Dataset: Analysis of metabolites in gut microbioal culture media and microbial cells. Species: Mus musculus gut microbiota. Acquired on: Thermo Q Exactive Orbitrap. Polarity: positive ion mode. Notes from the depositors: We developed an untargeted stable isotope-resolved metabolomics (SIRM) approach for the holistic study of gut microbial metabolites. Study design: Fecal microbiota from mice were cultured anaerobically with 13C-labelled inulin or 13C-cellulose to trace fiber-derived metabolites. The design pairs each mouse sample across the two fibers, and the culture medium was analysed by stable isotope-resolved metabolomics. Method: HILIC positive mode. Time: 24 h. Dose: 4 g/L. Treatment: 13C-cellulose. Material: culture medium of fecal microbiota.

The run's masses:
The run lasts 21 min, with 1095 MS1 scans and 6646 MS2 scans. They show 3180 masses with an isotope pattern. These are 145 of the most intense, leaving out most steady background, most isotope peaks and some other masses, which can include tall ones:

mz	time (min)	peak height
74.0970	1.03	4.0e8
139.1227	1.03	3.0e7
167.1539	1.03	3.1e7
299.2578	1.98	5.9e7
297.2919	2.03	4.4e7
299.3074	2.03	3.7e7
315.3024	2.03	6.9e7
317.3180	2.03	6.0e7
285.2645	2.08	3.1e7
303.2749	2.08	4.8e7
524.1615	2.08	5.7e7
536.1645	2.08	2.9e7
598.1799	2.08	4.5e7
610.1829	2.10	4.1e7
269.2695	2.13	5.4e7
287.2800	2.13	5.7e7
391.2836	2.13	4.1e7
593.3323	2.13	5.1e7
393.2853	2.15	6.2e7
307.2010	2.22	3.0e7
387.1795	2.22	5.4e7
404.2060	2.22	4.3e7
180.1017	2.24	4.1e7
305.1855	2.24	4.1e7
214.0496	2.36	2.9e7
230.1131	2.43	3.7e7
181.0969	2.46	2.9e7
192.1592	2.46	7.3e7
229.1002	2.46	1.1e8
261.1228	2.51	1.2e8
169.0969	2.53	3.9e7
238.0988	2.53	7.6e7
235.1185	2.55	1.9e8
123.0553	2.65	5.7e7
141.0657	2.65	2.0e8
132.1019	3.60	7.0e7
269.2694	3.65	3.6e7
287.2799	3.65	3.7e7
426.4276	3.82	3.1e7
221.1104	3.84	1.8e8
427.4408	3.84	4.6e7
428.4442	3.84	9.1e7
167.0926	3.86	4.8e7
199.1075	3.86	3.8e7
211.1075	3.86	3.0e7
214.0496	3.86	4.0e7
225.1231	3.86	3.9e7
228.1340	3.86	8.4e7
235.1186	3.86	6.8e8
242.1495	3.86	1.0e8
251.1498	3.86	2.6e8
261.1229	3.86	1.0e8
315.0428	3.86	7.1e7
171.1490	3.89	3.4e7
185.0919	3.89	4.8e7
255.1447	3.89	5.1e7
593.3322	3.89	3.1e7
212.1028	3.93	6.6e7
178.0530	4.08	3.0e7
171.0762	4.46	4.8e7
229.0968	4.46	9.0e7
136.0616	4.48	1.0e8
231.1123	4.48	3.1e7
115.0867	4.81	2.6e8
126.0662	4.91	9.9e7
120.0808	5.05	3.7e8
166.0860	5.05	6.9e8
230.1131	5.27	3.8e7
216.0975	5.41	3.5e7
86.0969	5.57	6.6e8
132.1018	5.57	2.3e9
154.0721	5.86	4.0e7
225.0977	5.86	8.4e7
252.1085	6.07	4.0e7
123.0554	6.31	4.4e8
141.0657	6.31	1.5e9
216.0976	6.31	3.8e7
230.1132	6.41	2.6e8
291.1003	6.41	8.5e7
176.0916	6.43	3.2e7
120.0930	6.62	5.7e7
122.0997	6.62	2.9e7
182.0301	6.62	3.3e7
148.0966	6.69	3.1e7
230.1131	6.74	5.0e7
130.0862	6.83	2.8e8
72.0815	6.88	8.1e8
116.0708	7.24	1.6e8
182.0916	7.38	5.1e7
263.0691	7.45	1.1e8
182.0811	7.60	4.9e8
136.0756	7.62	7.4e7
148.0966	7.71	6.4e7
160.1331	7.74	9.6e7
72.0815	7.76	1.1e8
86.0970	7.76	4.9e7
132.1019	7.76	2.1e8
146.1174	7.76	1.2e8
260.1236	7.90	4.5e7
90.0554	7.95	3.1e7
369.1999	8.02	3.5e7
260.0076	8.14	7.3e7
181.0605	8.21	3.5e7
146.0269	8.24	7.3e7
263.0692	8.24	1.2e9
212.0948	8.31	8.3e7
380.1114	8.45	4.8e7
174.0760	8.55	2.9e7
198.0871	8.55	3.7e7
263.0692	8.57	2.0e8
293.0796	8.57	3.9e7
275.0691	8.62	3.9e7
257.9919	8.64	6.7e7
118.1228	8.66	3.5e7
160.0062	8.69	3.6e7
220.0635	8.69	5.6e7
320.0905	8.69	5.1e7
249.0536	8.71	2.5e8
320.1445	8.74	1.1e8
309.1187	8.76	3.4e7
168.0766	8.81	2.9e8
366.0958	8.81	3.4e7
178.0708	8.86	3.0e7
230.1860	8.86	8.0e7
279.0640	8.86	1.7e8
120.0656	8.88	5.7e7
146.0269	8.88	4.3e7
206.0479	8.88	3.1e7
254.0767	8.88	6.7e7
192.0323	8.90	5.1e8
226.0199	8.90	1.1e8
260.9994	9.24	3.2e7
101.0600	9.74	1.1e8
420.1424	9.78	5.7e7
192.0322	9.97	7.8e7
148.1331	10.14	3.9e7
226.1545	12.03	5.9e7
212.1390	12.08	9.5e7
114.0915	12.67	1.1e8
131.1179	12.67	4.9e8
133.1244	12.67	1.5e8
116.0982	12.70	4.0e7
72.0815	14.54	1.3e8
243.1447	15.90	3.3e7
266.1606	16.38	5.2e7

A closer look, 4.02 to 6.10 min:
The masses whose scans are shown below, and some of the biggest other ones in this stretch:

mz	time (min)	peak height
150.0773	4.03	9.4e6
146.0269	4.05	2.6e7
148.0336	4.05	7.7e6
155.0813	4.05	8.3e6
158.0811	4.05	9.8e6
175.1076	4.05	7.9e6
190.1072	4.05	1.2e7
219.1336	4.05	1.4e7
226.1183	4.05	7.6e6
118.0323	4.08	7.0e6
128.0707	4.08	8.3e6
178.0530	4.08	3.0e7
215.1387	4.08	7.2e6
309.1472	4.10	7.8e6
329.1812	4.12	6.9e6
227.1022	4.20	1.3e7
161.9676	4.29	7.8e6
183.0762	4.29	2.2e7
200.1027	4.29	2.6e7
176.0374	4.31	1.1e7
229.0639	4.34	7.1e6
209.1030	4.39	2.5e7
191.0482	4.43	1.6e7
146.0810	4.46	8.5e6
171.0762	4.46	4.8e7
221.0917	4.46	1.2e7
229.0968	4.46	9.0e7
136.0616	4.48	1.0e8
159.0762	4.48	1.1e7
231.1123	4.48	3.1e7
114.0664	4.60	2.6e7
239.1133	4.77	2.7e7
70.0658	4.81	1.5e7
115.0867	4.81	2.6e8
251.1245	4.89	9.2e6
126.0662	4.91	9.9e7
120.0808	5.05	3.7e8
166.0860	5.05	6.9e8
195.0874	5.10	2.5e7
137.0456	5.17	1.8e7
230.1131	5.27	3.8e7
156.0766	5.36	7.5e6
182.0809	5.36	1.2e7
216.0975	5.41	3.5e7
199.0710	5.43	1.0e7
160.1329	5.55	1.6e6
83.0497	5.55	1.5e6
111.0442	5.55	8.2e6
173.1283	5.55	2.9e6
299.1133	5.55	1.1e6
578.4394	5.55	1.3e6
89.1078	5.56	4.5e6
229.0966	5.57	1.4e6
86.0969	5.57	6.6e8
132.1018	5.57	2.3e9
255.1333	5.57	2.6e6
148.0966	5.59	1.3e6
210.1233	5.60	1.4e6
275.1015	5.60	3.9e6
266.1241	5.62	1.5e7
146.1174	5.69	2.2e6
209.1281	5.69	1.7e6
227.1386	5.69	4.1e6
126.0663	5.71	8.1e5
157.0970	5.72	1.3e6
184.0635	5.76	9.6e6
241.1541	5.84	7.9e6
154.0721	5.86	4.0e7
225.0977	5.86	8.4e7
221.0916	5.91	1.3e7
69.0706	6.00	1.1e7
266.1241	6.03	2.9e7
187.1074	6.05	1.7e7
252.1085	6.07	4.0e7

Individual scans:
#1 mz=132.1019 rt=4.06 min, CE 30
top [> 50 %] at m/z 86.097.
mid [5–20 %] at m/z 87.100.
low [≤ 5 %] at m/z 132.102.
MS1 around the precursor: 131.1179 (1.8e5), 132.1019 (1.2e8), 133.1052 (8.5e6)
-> Ion C6H14NO2+, likely [M+H]+ of C6H13NO2; structure open. Confidence 0.82.
Fragment ions: 132.102 precursor; 86.097 C5H12N+ loss of CH2O2
Structure candidates for C6H13NO2 [M+H]+, most likely first: Leucine, CC(C)CC(N)C(=O)O 0.18; Isoleucine, CCC(C)C(N)C(=O)O 0.05; other 0.77

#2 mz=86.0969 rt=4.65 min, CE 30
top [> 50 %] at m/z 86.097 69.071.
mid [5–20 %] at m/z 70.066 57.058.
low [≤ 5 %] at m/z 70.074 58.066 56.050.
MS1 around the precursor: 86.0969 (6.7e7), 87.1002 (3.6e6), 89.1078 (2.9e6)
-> This mass peaks at the same time as that of scan 1, which has this ion among its fragments, so it may be a piece broken off in the ion source. From this scan alone: Ion C5H12N+, likely [M+H]+ of C5H11N; structure open. Confidence 0.81.
Fragment ions: 86.097 precursor; 70.066 C4H8N+ loss of CH4; 69.071 C5H9+ loss of NH3; 58.066 C3H8N+ loss of C2H4; 56.050 C3H6N+ loss of C2H6

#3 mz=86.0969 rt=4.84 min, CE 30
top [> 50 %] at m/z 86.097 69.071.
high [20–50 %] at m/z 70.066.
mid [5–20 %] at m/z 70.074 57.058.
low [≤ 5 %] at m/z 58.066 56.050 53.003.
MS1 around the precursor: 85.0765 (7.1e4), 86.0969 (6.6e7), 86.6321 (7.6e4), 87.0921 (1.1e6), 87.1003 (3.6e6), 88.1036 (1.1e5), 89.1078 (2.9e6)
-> This mass peaks at the same time as that of scan 1, which has this ion among its fragments, so it may be a piece broken off in the ion source. Without that clue: Ion C5H12N+, likely [M+H]+ of C5H11N; structure open. Confidence 0.82.
Fragment ions: 86.097 precursor; 70.066 C4H8N+ loss of CH4; 69.071 C5H9+ loss of NH3; 58.066 C3H8N+ loss of C2H4; 56.050 C3H6N+ loss of C2H6
Structure candidates for C5H11N [M+H]+, most likely first: Piperidine, C1CCNCC1 0.32; pentan-2-imine, CCCC(C)=N 0.09; other 0.59

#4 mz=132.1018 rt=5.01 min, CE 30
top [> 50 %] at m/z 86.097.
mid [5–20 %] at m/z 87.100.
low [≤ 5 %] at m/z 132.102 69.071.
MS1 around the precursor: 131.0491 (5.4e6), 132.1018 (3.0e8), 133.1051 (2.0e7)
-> Ion C6H14NO2+, likely [M+H]+ of C6H13NO2; structure open. Confidence 0.99. Class: Carboxylic acids and derivatives.
Fragment ions: 132.102 precursor; 86.097 C5H12N+ loss of CH2O2
Structure candidates for C6H13NO2 [M+H]+, most likely first: 2-(propylamino)propanoic acid, CCCNC(C)C(=O)O 0.10; Leucine, CC(C)CC(N)C(=O)O 0.09; other 0.81

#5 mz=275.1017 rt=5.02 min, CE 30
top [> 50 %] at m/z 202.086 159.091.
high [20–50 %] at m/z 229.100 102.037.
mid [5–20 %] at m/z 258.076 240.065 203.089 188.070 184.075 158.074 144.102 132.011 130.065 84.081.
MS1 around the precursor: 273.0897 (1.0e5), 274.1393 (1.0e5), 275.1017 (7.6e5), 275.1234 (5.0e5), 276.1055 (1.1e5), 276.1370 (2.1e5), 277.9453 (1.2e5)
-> Formula only (level 4): C14H14N2O4, [M+H]+.
Fragment ions: 258.076 C14H12NO4+ loss of NH3; 240.065 C14H10NO3+ loss of H2O + NH3; 202.086 C12H12NO2+ loss of C2H3NO2; 188.070 C11H10NO2+ loss of C3H5NO2; 184.075 C12H10NO+ loss of C2H5NO3; 159.091 C10H11N2+; 130.065 C9H8N+; 84.081 C5H10N+

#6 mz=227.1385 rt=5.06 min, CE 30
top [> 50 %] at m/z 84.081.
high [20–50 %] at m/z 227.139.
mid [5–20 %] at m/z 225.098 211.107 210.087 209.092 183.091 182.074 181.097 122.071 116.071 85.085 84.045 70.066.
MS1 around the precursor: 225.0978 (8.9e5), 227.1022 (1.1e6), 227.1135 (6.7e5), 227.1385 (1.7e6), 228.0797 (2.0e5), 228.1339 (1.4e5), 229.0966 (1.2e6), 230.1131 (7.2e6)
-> Ion C11H19N2O3+, likely [M+H]+ of C11H18N2O3; structure open. Confidence 0.99. Class: Carboxylic acids and derivatives.
Fragment ions: 227.139 precursor; 211.107 C10H15N2O3+ loss of CH4; 181.097 C9H13N2O2+ loss of C2H6O; 116.071 C5H10NO2+; 84.081 C5H10N+; 84.045 C4H6NO+; 70.066 C4H8N+

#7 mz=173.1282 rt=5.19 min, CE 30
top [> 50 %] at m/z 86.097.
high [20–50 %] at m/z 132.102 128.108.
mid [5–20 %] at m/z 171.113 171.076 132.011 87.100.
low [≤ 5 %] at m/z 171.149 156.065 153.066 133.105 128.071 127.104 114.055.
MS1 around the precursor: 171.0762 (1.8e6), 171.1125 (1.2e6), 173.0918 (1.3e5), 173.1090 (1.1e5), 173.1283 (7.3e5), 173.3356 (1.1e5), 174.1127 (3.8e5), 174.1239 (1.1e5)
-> The ion is C8H17N2O2+. Confidence 1.00.
Fragment ions: 132.102 C6H14NO2+ loss of C2H3N; 128.108 C7H14NO+ loss of CH3NO; 128.071 C6H10NO2+ loss of C2H7N; 86.097 C5H12N+ loss of C3H5NO2

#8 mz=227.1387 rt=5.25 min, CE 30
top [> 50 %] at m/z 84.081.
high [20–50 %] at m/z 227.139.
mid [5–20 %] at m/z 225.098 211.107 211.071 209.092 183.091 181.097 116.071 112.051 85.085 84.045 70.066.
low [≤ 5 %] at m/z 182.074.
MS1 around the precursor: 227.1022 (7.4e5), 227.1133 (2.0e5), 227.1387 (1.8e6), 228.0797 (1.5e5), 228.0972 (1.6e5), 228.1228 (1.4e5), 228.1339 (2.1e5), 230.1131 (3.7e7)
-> Ion C11H19N2O3+, likely [M+H]+ of C11H18N2O3; structure open. Confidence 0.99. Class: Carboxylic acids and derivatives.
Fragment ions: 227.139 precursor; 211.107 C10H15N2O3+ loss of CH4; 181.097 C9H13N2O2+ loss of C2H6O; 116.071 C5H10NO2+; 84.081 C5H10N+; 84.045 C4H6NO+; 70.066 C4H8N+

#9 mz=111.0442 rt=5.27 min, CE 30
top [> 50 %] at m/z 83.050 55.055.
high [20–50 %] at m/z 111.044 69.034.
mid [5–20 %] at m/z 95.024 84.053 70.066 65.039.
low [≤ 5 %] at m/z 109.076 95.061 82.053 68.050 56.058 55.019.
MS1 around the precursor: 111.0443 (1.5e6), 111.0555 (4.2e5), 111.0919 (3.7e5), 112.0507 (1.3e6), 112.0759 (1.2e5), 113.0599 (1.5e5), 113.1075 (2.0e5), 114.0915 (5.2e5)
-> Ion C6H7O2+, likely [M+H]+ of C6H6O2; structure open. Confidence 0.93.
Fragment ions: 111.044 precursor; 83.050 C5H7O+ loss of CO; 69.034 C4H5O+ loss of C2H2O; 65.039 C5H5+ loss of CH2O2; 55.055 C4H7+ loss of C2O2; 55.019 C3H3O+ loss of C3H4O
Structure candidates for C6H6O2 [M+H]+, most likely first: 2-Furanacetaldehyde, O=CCc1ccco1 0.39; Hydroquinone, Oc1ccc(O)cc1 0.05; Resorcinol, Oc1cccc(O)c1 0.04; 2-(furan-3-yl)acetaldehyde, O=CCc1ccoc1 0.03; other 0.49

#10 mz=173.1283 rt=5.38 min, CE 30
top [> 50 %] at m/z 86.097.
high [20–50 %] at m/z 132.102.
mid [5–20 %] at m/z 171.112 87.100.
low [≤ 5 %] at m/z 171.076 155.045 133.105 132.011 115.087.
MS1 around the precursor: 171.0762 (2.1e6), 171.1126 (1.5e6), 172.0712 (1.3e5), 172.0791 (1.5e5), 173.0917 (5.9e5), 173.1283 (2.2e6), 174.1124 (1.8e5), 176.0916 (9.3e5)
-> The ion is C8H17N2O2+. Confidence 0.99. Class: Carboxylic acids and derivatives.
Fragment ions: 132.102 C6H14NO2+ loss of C2H3N; 115.087 C5H11N2O+ loss of C3H6O; 86.097 C5H12N+ loss of C3H5NO2

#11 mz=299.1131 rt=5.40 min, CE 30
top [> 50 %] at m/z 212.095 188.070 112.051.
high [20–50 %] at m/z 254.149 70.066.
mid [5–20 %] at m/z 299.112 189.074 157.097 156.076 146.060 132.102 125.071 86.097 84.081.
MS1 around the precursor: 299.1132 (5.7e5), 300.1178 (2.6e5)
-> By mass alone: 156.076 C6H10N3O2+, 86.097 C5H12N+, 84.081 C5H10N+, 70.066 C4H8N+. Commonly read as 86.097 (leucine or isoleucine immonium), 70.066 (proline immonium), though other structures fit. No formula scored well. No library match.

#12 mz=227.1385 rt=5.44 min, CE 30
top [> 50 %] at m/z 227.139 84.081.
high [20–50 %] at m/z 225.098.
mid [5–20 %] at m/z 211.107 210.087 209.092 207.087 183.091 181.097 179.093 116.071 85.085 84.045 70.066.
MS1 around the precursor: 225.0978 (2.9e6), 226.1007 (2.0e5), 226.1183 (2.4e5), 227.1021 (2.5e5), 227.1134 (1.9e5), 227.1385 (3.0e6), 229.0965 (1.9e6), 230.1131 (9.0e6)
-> Ion C11H19N2O3+, likely [M+H]+ of C11H18N2O3; structure open. Confidence 0.99. Class: Carboxylic acids and derivatives.
Fragment ions: 227.139 precursor; 211.107 C10H15N2O3+ loss of CH4; 181.097 C9H13N2O2+ loss of C2H6O; 116.071 C5H10NO2+; 84.081 C5H10N+; 84.045 C4H6NO+; 70.066 C4H8N+

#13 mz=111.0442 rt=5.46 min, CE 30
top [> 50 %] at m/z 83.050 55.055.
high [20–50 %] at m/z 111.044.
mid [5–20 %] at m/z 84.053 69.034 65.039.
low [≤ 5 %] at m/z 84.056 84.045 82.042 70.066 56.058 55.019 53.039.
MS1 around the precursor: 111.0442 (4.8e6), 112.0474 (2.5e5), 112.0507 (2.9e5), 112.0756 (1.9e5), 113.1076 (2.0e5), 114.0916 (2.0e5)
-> Ion C6H7O2+, likely [M+H]+ of C6H6O2; structure open. Confidence 0.95.
Fragment ions: 111.044 precursor; 83.050 C5H7O+ loss of CO; 69.034 C4H5O+ loss of C2H2O; 65.039 C5H5+ loss of CH2O2; 55.055 C4H7+ loss of C2O2
Structure candidates for C6H6O2 [M+H]+, most likely first: 2-Furanacetaldehyde, O=CCc1ccco1 0.39; Hydroquinone, Oc1ccc(O)cc1 0.05; Resorcinol, Oc1cccc(O)c1 0.04; 2-(furan-3-yl)acetaldehyde, O=CCc1ccoc1 0.03; other 0.49

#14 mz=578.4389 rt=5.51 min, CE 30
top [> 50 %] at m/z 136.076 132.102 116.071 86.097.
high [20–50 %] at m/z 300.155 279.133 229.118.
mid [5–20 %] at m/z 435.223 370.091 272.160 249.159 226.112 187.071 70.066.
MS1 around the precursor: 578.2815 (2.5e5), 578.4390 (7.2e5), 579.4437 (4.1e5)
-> By mass alone: 116.071 C5H10NO2+, 86.097 C5H12N+, 70.066 C4H8N+. Commonly read as 86.097 (leucine or isoleucine immonium), 70.066 (proline immonium), though other structures fit. No formula scored well. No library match.

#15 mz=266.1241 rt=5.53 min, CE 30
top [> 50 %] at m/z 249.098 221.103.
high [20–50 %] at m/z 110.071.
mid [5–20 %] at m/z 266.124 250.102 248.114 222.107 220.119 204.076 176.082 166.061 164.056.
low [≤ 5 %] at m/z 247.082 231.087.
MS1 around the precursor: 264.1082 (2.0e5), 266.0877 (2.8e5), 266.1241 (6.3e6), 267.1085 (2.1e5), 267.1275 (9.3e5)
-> Ion C11H16N5O3+, likely [M+H]+ of C11H15N5O3; structure open. Confidence 0.93. Class: Carboxylic acids and derivatives.
Fragment ions: 266.124 precursor; 249.098 C11H13N4O3+ loss of NH3; 248.114 C11H14N5O2+ loss of H2O; 221.103 C10H13N4O2+ loss of CH3NO; 220.119 C10H14N5O+ loss of CH2O2; 204.076 C10H10N3O2+ loss of CH6N2O; 176.082 C9H10N3O+ loss of C2H6N2O2; 166.061 C7H8N3O2+; 164.056 C6H6N5O+; 110.071 C5H8N3+
Structure candidates, most likely first: NC(=O)CCC1NC(=O)C(Cc2cnc[nH]2)NC1=O as [M+H]+ (in silico) 0.19; glutaminylhistidine, NC(=O)CCC(N)C(=O)NC(Cc1cnc[nH]1)C(=O)O as [M+H-H2O]+ 0.04; other 0.77

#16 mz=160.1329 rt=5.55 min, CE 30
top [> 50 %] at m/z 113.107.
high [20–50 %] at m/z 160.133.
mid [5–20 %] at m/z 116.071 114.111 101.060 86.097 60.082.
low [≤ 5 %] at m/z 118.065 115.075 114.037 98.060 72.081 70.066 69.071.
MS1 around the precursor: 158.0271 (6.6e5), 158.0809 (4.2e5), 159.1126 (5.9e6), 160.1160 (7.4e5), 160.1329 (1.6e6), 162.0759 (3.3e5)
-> The ion is C8H18NO2+. Much of the strong signal is not assigned to this ion.

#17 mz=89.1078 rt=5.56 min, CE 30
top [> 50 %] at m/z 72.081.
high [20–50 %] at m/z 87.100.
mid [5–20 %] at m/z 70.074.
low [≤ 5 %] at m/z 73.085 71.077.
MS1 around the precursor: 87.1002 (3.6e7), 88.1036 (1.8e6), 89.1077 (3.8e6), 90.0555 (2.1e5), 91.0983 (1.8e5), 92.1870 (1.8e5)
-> Ion C4H13N2+, likely [M+H]+ of C4H12N2; structure open. Confidence 0.87. Class: Organonitrogen compounds.
Fragment ions: 72.081 C4H10N+ loss of NH3
Structure candidates for C4H12N2 [M+H]+, most likely first: Putrescine, NCCCCN 0.25; 1,1-Dimethylethylenediamine, CN(C)CCN 0.07; 3-aminopropyl(methanidyl)azanium, [CH2-][NH2+]CCCN 0.04; other 0.64

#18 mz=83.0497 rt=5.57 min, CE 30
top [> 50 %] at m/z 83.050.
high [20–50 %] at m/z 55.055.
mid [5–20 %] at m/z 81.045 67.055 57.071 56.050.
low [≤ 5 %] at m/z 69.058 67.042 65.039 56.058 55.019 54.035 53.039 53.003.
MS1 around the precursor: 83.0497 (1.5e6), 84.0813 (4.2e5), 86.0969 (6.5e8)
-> Appears at about the same time as scan 13, which has this ion among its fragments, so it may be a piece broken off in the ion source. From this scan alone: Ion C5H7O+, likely [M+H]+ of C5H6O; structure open. Confidence 0.80.
Fragment ions: 55.055 C4H7+ loss of CO; 55.019 C3H3O+ loss of C2H4; 53.039 C4H5+ loss of CH2O

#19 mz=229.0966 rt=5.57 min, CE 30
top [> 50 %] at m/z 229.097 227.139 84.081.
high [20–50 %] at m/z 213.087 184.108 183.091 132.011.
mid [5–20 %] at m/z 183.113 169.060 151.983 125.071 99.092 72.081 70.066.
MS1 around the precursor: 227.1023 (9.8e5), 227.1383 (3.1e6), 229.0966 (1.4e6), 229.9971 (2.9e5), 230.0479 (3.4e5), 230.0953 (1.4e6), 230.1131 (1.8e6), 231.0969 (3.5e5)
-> The ion is C13H13N2O2+. This ion alone may not settle the call.

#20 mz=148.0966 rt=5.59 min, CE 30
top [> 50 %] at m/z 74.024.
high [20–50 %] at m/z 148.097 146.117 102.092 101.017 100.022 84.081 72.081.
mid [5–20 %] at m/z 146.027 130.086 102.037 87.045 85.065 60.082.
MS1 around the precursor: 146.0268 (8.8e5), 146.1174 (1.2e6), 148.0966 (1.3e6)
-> The ion is C6H14NO3+. Confidence 1.00.
Fragment ions: 148.097 precursor; 130.086 C6H12NO2+ loss of H2O; 102.092 C5H12NO+ loss of CH2O2; 87.045 C4H7O2+ loss of C2H7NO; 85.065 C5H9O+ loss of CH5NO2; 84.081 C5H10N+ loss of CH2O2 + H2O; 74.024 C2H4NO2+ loss of C4H10O; 72.081 C4H10N+ loss of C2H4O3; 60.082 C3H10N+ loss of C3H4O3

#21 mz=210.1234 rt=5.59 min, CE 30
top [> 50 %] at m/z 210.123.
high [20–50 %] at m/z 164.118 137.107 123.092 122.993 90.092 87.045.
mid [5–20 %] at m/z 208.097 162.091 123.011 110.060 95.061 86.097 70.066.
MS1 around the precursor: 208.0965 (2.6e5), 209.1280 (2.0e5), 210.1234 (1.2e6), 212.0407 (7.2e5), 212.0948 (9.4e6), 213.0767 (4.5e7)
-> The ion is C10H16N3O2+. Confidence 0.91.
Fragment ions: 210.123 precursor; 164.118 C9H14N3+ loss of CH2O2; 137.107 C8H13N2+ loss of C2H3NO2; 123.092 C7H11N2+ loss of C3H5NO2; 110.060 C6H8NO+; 95.061 C5H7N2+; 90.092 C4H12NO+; 87.045 C4H7O2+; 86.097 C5H12N+; 70.066 C4H8N+

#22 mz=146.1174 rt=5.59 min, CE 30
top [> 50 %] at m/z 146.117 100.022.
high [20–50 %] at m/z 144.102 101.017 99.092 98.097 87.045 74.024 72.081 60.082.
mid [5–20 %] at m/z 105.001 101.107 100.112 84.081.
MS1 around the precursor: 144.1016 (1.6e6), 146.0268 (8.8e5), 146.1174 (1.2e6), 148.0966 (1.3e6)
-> The ion is C7H16NO2+. Confidence 1.00.
Fragment ions: 146.117 precursor; 100.112 C6H14N+ loss of CH2O2; 98.097 C6H12N+ loss of CH4O2; 87.045 C4H7O2+ loss of C3H9N; 84.081 C5H10N+ loss of C2H6O2; 74.024 C2H4NO2+ loss of C5H12; 72.081 C4H10N+ loss of C3H6O2; 60.082 C3H10N+ loss of C4H6O2

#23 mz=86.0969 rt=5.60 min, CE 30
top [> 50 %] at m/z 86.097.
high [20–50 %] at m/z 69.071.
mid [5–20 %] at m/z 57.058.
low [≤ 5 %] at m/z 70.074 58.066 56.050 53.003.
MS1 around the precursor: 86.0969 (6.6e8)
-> This mass peaks at the same time as that of scan 1, which has this ion among its fragments, so it may be a piece broken off in the ion source. Going by this scan only: Ion C5H12N+, likely [M+H]+ of C5H11N; structure open. Confidence 0.82.
Fragment ions: 86.097 precursor; 69.071 C5H9+ loss of NH3; 56.050 C3H6N+ loss of C2H6

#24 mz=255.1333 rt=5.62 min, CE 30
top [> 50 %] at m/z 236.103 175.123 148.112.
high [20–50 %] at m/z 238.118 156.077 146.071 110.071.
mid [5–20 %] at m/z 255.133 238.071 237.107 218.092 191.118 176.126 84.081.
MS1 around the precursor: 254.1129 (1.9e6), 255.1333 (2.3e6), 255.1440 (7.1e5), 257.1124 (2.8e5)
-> Ion formula probably C12H19N2O4+. This ion alone may not settle the call.

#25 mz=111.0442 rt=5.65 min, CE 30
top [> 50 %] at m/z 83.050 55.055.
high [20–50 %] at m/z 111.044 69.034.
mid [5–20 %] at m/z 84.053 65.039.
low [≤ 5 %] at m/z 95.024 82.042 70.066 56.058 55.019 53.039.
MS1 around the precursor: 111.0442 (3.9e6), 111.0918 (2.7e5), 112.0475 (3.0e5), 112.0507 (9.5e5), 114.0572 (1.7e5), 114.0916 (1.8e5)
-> Ion C6H7O2+, likely [M+H]+ of C6H6O2; structure open. Confidence 0.95.
Fragment ions: 111.044 precursor; 83.050 C5H7O+ loss of CO; 69.034 C4H5O+ loss of C2H2O; 65.039 C5H5+ loss of CH2O2; 55.055 C4H7+ loss of C2O2
Structure candidates for C6H6O2 [M+H]+, most likely first: 2-Furanacetaldehyde, O=CCc1ccco1 0.39; Hydroquinone, Oc1ccc(O)cc1 0.05; Resorcinol, Oc1cccc(O)c1 0.04; 2-(furan-3-yl)acetaldehyde, O=CCc1ccoc1 0.03; other 0.49

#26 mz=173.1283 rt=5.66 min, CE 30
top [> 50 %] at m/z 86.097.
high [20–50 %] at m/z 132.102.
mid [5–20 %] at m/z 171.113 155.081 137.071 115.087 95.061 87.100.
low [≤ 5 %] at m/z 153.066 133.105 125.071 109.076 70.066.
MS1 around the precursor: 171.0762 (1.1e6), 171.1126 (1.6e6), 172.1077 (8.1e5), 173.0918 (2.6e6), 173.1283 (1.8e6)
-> The ion is C8H17N2O2+. Confidence 0.99. Class: Carboxylic acids and derivatives.
Fragment ions: 132.102 C6H14NO2+ loss of C2H3N; 125.071 C6H9N2O+; 115.087 C5H11N2O+ loss of C3H6O; 95.061 C5H7N2+; 86.097 C5H12N+ loss of C3H5NO2

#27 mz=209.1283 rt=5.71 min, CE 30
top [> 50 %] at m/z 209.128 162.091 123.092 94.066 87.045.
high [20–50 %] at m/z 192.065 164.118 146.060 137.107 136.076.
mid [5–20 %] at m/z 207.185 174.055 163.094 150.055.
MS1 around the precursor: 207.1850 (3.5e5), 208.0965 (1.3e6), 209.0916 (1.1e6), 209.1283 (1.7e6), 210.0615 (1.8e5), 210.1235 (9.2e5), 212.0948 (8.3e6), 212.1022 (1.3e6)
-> The ion is C11H17N2O2+. Confidence 0.93.
Fragment ions: 209.128 precursor; 162.091 C10H12NO+ loss of CH5NO; 150.055 C8H8NO2+ loss of C3H9N; 146.060 C9H8NO+; 137.107 C8H13N2+ loss of C3H4O2; 136.076 C8H10NO+ loss of C3H7NO; 123.092 C7H11N2+ loss of C4H6O2; 94.066 C6H8N+; 87.045 C4H7O2+

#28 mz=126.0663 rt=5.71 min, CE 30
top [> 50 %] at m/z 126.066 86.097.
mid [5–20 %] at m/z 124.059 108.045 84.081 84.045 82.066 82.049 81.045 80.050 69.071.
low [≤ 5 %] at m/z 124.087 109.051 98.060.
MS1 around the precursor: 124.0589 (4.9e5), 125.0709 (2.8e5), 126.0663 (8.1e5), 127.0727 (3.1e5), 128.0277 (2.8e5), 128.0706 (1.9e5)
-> Ion C5H8N3O+, likely [M+H]+ of C5H7N3O; structure open.

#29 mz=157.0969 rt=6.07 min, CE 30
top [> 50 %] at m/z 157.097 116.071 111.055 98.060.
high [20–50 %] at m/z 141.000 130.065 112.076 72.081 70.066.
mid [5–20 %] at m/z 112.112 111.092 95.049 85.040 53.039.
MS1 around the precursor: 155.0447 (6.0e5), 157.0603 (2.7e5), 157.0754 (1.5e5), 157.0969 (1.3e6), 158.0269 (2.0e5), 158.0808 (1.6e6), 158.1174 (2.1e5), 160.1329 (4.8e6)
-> The ion is C7H13N2O2+. Confidence 1.00.
Fragment ions: 157.097 precursor; 116.071 C5H10NO2+ loss of C2H3N; 112.076 C6H10NO+ loss of CH3NO; 111.092 C6H11N2+ loss of CH2O2; 111.055 C5H7N2O+ loss of C2H6O; 98.060 C5H8NO+ loss of C2H5NO; 95.049 C6H7O+ loss of CH6N2O; 85.040 C3H5N2O+ loss of C4H8O; 72.081 C4H10N+ loss of C3H3NO2; 70.066 C4H8N+ loss of C3H5NO2; 53.039 C4H5+

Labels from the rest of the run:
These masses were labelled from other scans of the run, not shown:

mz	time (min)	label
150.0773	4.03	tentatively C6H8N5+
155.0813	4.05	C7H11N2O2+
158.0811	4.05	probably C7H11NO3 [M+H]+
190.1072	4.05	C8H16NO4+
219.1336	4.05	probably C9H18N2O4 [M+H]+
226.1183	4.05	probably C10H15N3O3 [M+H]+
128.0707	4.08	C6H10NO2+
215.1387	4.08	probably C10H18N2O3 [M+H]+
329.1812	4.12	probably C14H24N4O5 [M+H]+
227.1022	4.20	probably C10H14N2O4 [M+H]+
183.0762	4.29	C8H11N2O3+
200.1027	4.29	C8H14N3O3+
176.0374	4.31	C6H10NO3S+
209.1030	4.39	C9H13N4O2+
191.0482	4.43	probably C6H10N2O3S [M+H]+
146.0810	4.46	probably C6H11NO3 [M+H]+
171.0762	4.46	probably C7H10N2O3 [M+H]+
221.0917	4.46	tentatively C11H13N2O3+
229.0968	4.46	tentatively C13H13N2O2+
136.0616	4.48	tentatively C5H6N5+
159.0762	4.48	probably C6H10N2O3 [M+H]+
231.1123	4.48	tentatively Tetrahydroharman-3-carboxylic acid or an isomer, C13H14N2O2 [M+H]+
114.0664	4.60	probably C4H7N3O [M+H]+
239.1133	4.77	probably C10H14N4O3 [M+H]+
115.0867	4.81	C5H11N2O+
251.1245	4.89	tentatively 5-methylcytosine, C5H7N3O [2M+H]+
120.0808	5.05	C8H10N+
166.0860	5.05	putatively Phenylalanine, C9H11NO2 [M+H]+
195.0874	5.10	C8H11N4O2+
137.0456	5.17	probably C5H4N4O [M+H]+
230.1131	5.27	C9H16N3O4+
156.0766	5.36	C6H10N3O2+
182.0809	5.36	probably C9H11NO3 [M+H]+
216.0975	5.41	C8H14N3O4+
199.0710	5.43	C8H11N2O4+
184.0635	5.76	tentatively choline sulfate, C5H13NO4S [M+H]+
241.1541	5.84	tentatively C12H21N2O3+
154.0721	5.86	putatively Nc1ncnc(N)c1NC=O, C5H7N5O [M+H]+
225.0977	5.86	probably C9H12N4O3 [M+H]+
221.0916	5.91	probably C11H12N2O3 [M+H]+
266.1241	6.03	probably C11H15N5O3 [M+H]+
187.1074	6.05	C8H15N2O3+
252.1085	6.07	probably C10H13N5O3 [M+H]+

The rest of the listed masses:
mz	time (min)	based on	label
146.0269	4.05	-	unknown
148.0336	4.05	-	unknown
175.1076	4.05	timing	probably [M+NH4]+ of the molecule that gives 158.0811 (C7H11NO3)
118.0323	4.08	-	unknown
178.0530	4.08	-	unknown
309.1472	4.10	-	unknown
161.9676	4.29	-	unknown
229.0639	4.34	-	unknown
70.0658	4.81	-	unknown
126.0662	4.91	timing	probably [M+H]+ of the molecule that gives 251.1245 (tentatively 5-methylcytosine)
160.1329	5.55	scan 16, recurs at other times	probably C8H18NO2+ (the spectrum may be mixed) (perhaps background, or a peak's tail)
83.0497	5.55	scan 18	probably C5H6O [M+H]+
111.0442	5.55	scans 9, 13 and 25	probably C6H6O2 [M+H]+
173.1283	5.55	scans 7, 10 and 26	C8H17N2O2+
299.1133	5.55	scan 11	unknown
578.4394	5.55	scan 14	unknown
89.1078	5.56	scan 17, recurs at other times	probably C4H12N2 [M+H]+ (perhaps background, or a peak's tail)
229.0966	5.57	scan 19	probably C13H13N2O2+
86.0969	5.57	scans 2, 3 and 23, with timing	C5H12N+, probably an in-source fragment of the molecule that gives 132.1018 (C6H13NO2)
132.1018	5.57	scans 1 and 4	probably C6H13NO2 [M+H]+
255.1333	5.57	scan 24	tentatively C12H19N2O4+
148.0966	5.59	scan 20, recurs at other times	C6H14NO3+ (perhaps background, or a peak's tail)
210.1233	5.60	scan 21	C10H16N3O2+
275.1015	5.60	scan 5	probably C14H14N2O4 [M+H]+
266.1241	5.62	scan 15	probably C11H15N5O3 [M+H]+
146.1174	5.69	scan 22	C7H16NO2+
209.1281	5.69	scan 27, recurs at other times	C11H17N2O2+ (perhaps background, or a peak's tail)
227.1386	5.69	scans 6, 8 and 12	probably C11H18N2O3 [M+H]+
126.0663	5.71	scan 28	probably C5H7N3O [M+H]+
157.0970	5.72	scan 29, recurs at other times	C7H13N2O2+ (perhaps background, or a peak's tail)
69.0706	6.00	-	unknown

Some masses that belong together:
- At 4.05 min, 2 masses probably come from one molecule, C7H11NO3: 158.0811 [M+H]+ and 175.1076 [M+NH4]+.
- At 4.89 min, 2 masses probably come from one molecule, tentatively 5-methylcytosine (C5H7N3O): 251.1245 [2M+H]+ and 126.0662 [M+H]+.
- At 5.57 min, 2 masses probably come from one molecule, C6H13NO2: 132.1018 [M+H]+ and 86.0969 fragment.